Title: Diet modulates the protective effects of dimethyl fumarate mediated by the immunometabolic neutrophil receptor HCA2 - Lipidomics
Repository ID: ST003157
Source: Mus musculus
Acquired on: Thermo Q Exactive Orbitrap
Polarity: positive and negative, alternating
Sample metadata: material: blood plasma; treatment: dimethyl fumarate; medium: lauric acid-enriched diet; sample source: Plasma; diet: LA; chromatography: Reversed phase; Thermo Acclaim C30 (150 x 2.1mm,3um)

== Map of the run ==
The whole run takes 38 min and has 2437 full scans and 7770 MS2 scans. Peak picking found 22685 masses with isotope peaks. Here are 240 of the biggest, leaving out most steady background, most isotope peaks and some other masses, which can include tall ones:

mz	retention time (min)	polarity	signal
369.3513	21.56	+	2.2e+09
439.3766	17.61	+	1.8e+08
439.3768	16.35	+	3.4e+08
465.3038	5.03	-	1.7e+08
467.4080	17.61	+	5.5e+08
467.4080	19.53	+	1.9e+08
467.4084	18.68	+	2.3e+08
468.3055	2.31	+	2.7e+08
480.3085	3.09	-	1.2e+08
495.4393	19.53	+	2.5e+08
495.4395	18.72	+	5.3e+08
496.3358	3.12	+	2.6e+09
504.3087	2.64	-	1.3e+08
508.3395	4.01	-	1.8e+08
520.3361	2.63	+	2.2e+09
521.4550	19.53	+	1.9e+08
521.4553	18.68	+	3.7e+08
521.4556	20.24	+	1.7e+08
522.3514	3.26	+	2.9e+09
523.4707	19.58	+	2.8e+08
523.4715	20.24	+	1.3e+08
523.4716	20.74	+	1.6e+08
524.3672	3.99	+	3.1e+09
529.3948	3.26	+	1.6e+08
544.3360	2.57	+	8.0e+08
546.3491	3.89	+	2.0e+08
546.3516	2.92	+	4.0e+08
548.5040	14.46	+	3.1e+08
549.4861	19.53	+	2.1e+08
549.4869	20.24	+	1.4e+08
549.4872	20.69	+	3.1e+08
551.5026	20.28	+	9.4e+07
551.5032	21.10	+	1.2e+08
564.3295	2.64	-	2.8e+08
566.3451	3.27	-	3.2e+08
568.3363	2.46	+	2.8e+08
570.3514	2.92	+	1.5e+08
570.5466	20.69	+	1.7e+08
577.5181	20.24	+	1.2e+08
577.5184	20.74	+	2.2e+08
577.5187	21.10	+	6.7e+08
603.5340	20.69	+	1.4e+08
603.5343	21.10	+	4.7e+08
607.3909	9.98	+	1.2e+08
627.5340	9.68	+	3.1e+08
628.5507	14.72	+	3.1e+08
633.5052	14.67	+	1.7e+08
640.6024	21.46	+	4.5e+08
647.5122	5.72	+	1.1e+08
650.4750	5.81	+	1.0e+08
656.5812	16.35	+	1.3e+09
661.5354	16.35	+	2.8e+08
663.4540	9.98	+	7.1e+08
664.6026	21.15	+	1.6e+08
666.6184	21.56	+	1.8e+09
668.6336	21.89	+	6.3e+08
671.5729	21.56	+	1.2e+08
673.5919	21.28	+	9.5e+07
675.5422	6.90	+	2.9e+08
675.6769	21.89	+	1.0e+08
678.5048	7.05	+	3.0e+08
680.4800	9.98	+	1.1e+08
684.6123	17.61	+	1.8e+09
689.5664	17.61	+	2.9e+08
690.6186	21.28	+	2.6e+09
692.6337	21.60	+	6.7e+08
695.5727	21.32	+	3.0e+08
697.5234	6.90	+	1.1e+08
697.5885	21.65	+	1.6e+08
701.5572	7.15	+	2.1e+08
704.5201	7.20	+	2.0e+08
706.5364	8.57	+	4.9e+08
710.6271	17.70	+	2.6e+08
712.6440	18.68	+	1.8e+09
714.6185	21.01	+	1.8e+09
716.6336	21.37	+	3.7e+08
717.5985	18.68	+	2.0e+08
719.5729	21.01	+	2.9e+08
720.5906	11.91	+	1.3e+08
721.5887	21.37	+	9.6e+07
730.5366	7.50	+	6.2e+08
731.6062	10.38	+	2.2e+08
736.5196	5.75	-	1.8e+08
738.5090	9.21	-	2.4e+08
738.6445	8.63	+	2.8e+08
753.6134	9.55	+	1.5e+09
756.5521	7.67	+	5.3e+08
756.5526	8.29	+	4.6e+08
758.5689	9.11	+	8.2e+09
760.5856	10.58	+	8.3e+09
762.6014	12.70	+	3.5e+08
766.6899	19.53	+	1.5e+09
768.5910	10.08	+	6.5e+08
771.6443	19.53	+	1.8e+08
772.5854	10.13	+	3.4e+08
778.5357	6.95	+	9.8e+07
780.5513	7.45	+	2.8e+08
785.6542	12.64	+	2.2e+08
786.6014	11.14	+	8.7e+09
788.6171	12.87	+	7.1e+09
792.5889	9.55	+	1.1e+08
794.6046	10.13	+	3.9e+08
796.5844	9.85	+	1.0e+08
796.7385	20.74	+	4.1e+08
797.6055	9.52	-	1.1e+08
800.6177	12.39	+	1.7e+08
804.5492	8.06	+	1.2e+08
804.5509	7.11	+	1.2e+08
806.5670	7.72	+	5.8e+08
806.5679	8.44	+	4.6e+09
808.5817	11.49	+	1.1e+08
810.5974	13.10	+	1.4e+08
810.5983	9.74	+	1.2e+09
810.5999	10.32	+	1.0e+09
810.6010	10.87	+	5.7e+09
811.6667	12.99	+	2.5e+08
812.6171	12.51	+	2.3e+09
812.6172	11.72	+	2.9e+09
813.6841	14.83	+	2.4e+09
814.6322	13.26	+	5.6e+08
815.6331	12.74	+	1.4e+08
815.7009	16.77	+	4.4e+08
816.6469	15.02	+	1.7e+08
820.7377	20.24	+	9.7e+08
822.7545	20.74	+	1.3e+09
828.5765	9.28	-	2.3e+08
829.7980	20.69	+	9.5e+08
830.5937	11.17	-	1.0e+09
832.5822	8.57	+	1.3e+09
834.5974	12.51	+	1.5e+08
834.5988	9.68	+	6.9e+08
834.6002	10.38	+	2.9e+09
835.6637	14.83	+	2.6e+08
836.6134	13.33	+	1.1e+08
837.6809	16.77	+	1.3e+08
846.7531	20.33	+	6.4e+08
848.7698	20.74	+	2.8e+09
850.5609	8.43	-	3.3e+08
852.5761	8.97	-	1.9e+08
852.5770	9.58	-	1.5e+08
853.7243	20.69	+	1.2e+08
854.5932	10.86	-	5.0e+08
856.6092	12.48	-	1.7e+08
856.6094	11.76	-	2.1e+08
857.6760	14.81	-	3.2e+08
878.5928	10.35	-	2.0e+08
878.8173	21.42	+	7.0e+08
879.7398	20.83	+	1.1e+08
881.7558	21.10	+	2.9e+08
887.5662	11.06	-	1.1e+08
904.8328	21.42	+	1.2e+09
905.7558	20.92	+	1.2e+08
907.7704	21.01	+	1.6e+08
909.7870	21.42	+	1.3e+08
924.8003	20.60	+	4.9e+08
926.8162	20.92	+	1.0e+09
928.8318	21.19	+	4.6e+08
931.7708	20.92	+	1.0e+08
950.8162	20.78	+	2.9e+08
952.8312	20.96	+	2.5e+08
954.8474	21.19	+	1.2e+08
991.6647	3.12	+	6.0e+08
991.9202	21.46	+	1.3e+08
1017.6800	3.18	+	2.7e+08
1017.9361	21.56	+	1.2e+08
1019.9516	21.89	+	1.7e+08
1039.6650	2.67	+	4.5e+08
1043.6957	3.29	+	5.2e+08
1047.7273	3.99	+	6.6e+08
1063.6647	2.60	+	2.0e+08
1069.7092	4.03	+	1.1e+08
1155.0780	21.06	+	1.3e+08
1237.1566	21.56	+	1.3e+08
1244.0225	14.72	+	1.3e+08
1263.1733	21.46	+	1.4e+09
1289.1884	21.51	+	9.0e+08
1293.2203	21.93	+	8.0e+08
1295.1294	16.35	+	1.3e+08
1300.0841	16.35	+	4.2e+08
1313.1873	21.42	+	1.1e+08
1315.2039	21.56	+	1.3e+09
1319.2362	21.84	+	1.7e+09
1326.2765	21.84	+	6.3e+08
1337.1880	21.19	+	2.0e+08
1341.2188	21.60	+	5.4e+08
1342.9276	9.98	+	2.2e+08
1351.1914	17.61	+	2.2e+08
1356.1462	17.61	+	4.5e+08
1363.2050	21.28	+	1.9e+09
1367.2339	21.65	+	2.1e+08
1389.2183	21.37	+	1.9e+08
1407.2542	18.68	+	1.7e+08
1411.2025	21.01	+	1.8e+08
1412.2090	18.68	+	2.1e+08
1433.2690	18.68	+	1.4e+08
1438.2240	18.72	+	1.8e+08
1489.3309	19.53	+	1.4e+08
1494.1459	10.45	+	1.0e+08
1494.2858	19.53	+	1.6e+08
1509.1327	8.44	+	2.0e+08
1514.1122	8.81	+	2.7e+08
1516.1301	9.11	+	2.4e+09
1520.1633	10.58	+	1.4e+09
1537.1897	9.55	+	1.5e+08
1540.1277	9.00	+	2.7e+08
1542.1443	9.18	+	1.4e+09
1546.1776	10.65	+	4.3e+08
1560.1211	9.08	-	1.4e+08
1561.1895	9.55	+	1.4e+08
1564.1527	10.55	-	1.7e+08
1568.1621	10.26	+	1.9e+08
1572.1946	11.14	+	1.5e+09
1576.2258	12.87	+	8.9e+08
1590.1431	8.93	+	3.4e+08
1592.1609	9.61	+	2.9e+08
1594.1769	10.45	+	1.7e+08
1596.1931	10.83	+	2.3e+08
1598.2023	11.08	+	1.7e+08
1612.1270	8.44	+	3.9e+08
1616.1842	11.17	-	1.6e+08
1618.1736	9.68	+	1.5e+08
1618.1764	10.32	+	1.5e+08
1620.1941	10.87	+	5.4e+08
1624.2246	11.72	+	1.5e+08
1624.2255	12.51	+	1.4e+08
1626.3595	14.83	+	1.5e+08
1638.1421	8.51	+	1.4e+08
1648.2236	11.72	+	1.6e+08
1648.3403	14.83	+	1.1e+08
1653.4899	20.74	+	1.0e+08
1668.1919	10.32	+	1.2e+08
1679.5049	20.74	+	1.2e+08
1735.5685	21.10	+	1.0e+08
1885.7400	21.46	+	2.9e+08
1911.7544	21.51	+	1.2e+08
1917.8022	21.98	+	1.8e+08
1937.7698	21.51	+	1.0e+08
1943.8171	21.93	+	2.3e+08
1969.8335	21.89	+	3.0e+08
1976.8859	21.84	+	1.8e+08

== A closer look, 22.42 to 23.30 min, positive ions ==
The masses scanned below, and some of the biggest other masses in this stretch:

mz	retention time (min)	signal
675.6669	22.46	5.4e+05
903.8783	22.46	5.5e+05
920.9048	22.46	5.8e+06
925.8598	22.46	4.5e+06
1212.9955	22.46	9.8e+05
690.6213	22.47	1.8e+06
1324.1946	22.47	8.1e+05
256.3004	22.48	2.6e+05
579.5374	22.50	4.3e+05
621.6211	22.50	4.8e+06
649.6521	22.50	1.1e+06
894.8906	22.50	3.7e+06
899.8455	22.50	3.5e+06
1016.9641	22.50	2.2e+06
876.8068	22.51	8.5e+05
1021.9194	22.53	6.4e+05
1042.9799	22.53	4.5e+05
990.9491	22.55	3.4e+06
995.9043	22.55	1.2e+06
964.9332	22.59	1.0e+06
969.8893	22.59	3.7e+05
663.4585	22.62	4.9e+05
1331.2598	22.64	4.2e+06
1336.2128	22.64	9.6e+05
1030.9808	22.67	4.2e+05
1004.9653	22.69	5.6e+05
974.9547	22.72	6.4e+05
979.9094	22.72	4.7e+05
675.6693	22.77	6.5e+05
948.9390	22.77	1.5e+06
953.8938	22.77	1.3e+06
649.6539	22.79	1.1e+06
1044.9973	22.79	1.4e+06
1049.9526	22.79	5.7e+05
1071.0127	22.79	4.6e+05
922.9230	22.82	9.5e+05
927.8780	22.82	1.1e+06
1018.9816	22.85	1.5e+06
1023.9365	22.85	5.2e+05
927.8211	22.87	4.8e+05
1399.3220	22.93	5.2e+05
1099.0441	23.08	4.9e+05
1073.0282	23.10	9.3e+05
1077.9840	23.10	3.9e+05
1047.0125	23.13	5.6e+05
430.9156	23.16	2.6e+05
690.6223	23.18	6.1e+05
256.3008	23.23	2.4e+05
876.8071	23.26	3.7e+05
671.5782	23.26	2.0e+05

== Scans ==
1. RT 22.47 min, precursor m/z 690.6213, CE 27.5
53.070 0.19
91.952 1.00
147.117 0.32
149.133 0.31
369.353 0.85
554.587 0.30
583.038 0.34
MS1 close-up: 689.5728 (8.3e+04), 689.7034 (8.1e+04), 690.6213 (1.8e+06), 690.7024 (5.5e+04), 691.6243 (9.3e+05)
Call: Ion formula probably C47H80NO2+.

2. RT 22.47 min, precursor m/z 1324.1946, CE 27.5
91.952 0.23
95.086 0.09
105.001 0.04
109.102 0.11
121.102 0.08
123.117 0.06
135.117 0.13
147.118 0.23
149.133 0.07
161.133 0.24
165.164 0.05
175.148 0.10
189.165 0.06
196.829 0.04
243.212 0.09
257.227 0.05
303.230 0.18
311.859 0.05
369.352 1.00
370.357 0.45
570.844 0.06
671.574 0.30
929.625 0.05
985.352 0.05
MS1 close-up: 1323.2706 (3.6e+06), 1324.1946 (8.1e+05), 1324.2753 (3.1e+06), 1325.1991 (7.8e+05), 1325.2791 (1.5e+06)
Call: Ion formula probably C90H156NaO4+. The spectrum may be mixed.
Annotated peaks:
  95.086 = C7H11+
  109.102 = C8H13+
  121.102 = C9H13+
  123.117 = C9H15+
  135.117 = C10H15+
  147.118 = C11H15+
  149.133 = C11H17+
  161.133 = C12H17+
  165.164 = C12H21+
  175.148 = C13H19+
  189.165 = C14H21+
  243.212 = C18H27+
  303.230 = C18H32NaO2+

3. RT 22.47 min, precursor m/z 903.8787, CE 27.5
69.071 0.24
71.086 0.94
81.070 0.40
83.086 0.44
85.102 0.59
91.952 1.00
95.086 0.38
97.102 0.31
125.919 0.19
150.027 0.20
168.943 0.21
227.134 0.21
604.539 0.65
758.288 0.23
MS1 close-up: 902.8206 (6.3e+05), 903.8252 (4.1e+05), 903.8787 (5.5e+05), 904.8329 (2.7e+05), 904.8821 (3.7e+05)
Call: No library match. No formula scored well. Low-mass fragments fit 97.102 C7H13+, 95.086 C7H11+, 85.102 C6H13+, 83.086 C6H11+, 81.070 C6H9+, 71.086 C5H11+, 69.071 C5H9+.

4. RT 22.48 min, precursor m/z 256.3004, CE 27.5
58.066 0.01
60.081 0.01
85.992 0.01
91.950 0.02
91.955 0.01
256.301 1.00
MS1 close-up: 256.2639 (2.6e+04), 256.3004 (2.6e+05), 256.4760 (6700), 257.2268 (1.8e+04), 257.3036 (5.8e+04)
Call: Composition C17H38N+; not identified further. This scan alone may not settle the call.

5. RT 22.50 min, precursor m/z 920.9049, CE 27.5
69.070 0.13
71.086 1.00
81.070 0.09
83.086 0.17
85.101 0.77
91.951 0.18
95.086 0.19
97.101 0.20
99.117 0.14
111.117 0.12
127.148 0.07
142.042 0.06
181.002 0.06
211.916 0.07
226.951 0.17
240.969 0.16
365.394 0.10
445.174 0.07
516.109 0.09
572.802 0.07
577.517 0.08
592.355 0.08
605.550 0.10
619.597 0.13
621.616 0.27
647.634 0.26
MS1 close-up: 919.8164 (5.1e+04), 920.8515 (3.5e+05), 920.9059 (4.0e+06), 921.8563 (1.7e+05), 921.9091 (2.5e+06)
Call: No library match. No formula scored well. Low-mass fragments fit 127.148 C9H19+, 111.117 C8H15+, 99.117 C7H15+, 97.101 C7H13+, 95.086 C7H11+, 85.101 C6H13+, 83.086 C6H11+, 81.070 C6H9+, 71.086 C5H11+, 69.070 C5H9+.

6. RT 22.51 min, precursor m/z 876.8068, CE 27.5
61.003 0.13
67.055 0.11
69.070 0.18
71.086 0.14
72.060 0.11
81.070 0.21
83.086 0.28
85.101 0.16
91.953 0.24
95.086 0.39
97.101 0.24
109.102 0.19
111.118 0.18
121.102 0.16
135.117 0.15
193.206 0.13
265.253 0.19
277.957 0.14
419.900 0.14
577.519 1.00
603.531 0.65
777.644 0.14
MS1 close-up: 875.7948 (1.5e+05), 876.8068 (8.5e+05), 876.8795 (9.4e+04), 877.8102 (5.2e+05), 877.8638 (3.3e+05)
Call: Ion formula probably C55H106NO6+.
Annotated peaks:
  67.055 = C5H7+
  69.070 = C5H9+
  71.086 = C5H11+
  81.070 = C6H9+
  83.086 = C6H11+
  85.101 = C6H13+
  95.086 = C7H11+
  97.101 = C7H13+
  109.102 = C8H13+
  111.118 = C8H15+
  121.102 = C9H13+
  135.117 = C10H15+
  265.253 = C18H33O+
  577.519 = C37H69O4+
  603.531 = C39H71O4+

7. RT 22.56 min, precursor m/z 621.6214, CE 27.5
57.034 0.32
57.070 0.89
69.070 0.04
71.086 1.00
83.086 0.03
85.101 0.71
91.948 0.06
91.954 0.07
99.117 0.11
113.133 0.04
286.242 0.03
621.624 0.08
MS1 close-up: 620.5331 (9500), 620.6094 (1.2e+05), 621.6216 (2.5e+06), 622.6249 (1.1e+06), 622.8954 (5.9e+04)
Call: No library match. Candidate ion formulas, none certain: C41H81O3+, score 0.34. Low-mass fragments fit 99.117 C7H15+, 85.101 C6H13+, 71.086 C5H11+, 57.070 C4H9+, 57.034 C3H5O+.

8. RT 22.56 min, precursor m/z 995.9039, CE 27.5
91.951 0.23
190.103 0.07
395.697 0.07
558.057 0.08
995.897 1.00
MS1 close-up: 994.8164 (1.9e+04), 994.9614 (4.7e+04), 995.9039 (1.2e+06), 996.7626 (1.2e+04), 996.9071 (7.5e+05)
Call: Composition C63H120NaO6+; not identified further. Another ion of the same compound would help confirm this.

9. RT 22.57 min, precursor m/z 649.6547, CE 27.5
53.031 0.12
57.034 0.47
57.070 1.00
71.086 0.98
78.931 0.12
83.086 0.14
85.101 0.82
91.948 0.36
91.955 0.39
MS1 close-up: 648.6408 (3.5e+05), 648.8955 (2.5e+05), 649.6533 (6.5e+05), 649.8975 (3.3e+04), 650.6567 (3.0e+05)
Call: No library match. Candidate ion formulas, none certain: C43H85O3+, score 0.21. Low-mass fragments fit 85.101 C6H13+, 83.086 C6H11+, 71.086 C5H11+, 57.070 C4H9+, 57.034 C3H5O+.

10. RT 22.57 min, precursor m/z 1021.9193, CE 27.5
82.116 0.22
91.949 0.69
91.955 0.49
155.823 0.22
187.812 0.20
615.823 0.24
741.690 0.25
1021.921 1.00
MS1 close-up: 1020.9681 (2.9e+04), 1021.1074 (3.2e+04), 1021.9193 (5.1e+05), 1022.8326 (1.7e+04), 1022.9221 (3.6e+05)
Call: Composition C65H122NaO6+; not identified further. Another ion of the same compound would help confirm this. Some main peaks are unassigned, so the spectrum may be mixed.

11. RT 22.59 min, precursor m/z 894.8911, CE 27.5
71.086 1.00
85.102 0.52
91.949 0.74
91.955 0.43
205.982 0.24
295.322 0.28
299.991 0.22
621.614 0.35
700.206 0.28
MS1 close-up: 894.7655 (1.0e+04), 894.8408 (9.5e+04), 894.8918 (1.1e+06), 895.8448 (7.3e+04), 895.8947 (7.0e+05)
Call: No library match. No formula scored well. Low-mass fragments fit 85.102 C6H13+, 71.086 C5H11+.

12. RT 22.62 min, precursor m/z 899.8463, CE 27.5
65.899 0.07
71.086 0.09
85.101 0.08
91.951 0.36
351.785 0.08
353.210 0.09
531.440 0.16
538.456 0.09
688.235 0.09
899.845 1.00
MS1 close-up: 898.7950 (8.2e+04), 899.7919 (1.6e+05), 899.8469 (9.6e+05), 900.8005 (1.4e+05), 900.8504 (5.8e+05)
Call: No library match. No formula scored well. Low-mass fragments fit 85.101 C6H13+, 71.086 C5H11+.

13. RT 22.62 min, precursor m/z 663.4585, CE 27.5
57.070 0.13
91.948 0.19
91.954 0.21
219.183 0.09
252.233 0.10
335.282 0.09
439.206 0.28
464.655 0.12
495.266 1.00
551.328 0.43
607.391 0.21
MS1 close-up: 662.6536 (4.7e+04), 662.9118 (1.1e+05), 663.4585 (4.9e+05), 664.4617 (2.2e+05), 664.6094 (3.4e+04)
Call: Likely Tris(2,4-di-tert-butylphenyl)phosphate, CC(C)(C)c1ccc(OP(=O)(Oc2ccc(C(C)(C)C)cc2C(C)(C)C)Oc2ccc(C(C)(C)C)cc2C(C)(C)C)c(C(C)(C)C)c1 or a close isomer (C42H63O4P, [M+H]+).
Ranked candidates for C42H63O4P [M+H]+:
  Tris(2,4-di-tert-butylphenyl)phosphate, CC(C)(C)c1ccc(OP(=O)(Oc2ccc(C(C)(C)C)cc2C(C)(C)C)Oc2ccc(C(C)(C)C)cc2C(C)(C)C)c(C(C)(C)C)c1 (0.37)
  tris(3,5-ditert-butylphenyl) phosphate, CC(C)(C)c1cc(OP(=O)(Oc2cc(C(C)(C)C)cc(C(C)(C)C)c2)Oc2cc(C(C)(C)C)cc(C(C)(C)C)c2)cc(C(C)(C)C)c1 (0.04)
  other (0.59)
Annotated peaks:
  57.070 = C4H9+
  439.206 = C26H32O4P+
  495.266 = C30H40O4P+ (loss of C12H24)
  551.328 = C34H48O4P+ (loss of C8H16)
  607.391 = C38H56O4P+ (loss of C4H8)

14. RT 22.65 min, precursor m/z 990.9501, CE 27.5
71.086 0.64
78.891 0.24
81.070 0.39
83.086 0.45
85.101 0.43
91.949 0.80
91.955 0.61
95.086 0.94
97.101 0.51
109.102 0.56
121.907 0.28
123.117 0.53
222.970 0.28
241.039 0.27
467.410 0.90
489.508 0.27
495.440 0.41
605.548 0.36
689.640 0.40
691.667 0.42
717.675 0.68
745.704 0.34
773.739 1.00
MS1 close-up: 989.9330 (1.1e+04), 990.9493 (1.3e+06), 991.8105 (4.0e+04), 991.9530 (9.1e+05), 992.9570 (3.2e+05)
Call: Ion formula probably C63H124NO6+.
Annotated peaks:
  71.086 = C5H11+
  81.070 = C6H9+
  83.086 = C6H11+
  85.101 = C6H13+
  95.086 = C7H11+
  97.101 = C7H13+
  109.102 = C8H13+
  123.117 = C9H15+
  467.410 = C29H55O4+
  489.508 = C34H65O+
  495.440 = C31H59O4+
  605.548 = C39H73O4+
  689.640 = C45H85O4+
  691.667 = C45H87O4+
  717.675 = C47H89O4+
  745.704 = C49H93O4+
  773.739 = C51H97O4+

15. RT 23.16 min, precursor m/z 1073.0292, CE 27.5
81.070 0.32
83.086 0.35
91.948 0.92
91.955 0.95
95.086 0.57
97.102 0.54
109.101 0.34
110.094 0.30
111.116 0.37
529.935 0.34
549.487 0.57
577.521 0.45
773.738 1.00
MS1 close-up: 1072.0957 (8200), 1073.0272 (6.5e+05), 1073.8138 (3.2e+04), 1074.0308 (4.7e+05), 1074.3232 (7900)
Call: Composition C69H134NO6+; not identified further. This scan alone may not settle the call. Some main peaks are unassigned, so the spectrum may be mixed.

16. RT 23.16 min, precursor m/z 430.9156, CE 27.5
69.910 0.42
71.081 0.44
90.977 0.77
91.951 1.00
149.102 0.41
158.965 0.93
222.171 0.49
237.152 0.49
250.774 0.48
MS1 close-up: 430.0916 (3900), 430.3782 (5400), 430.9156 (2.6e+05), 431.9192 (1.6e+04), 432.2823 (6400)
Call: Reads as salt cluster ion.

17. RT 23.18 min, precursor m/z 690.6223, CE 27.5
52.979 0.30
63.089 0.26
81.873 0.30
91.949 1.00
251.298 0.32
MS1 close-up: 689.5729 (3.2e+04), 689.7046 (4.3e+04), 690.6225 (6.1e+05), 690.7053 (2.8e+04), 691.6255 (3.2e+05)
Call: Reads as inorganic or metal-containing ion.

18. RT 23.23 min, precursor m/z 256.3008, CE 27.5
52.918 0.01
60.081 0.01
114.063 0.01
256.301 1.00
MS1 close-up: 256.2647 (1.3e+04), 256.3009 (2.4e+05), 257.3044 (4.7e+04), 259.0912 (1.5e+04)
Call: Ion formula probably C17H38N+.

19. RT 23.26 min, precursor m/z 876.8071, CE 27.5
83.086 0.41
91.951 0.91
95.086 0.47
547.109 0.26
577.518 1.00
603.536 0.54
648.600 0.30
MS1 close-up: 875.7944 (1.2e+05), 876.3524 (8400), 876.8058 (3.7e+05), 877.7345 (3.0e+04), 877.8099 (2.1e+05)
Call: Composition C55H106NO6+; not identified further. Likely class: Glycerolipids. This scan alone may not settle the call.
Annotated peaks:
  83.086 = C6H11+
  95.086 = C7H11+
  577.518 = C37H69O4+
  603.536 = C39H71O4+
  648.600 = C41H78NO4+

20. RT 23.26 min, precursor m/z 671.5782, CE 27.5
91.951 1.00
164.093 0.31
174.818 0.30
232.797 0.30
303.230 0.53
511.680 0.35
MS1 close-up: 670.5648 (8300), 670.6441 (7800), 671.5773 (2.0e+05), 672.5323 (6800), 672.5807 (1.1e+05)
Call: Reads as inorganic or metal-containing ion.

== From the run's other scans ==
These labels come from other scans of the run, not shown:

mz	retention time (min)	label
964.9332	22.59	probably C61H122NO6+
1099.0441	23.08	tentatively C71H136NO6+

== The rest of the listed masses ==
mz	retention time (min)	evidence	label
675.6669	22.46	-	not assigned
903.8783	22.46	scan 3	not assigned
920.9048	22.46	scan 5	not assigned
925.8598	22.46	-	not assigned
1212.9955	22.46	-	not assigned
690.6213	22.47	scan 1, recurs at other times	tentatively C47H80NO2+ (perhaps background, or a peak's tail)
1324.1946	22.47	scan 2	tentatively C90H156NaO4+ (the spectrum may be mixed)
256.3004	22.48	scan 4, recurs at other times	probably C17H38N+ (perhaps background, or a peak's tail)
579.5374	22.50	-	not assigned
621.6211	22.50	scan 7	not assigned
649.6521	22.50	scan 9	not assigned
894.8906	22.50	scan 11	not assigned
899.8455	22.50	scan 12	not assigned
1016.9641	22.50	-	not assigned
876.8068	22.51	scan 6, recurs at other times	tentatively C55H106NO6+ (perhaps background, or a peak's tail)
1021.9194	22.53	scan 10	probably C65H122NaO6+ (the spectrum may be mixed)
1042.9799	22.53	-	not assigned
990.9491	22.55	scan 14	tentatively C63H124NO6+
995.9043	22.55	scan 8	probably C63H120NaO6+
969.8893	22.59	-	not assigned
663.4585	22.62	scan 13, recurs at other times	likely Tris(2,4-di-tert-butylphenyl)phosphate or an isomer, C42H63O4P [M+H]+, usually a lab contaminant (perhaps background, or a peak's tail)
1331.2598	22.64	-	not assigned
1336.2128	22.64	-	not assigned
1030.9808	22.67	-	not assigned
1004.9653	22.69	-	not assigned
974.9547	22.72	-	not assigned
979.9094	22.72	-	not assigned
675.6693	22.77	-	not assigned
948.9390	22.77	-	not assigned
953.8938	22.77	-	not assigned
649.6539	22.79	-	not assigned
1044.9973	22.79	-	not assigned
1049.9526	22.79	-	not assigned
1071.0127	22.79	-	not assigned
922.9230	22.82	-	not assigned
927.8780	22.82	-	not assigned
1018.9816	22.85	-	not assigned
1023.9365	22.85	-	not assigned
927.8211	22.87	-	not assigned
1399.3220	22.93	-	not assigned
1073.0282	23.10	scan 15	probably C69H134NO6+ (the spectrum may be mixed)
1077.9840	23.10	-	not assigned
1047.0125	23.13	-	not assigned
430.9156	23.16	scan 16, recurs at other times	probably a salt cluster ion (perhaps background, or a peak's tail)
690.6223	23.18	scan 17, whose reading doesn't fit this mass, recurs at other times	not assigned (perhaps background, or a peak's tail)
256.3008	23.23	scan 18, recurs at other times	tentatively C17H38N+ (perhaps background, or a peak's tail)
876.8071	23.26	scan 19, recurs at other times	probably C55H106NO6+ (perhaps background, or a peak's tail)
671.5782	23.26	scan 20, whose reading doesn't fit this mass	not assigned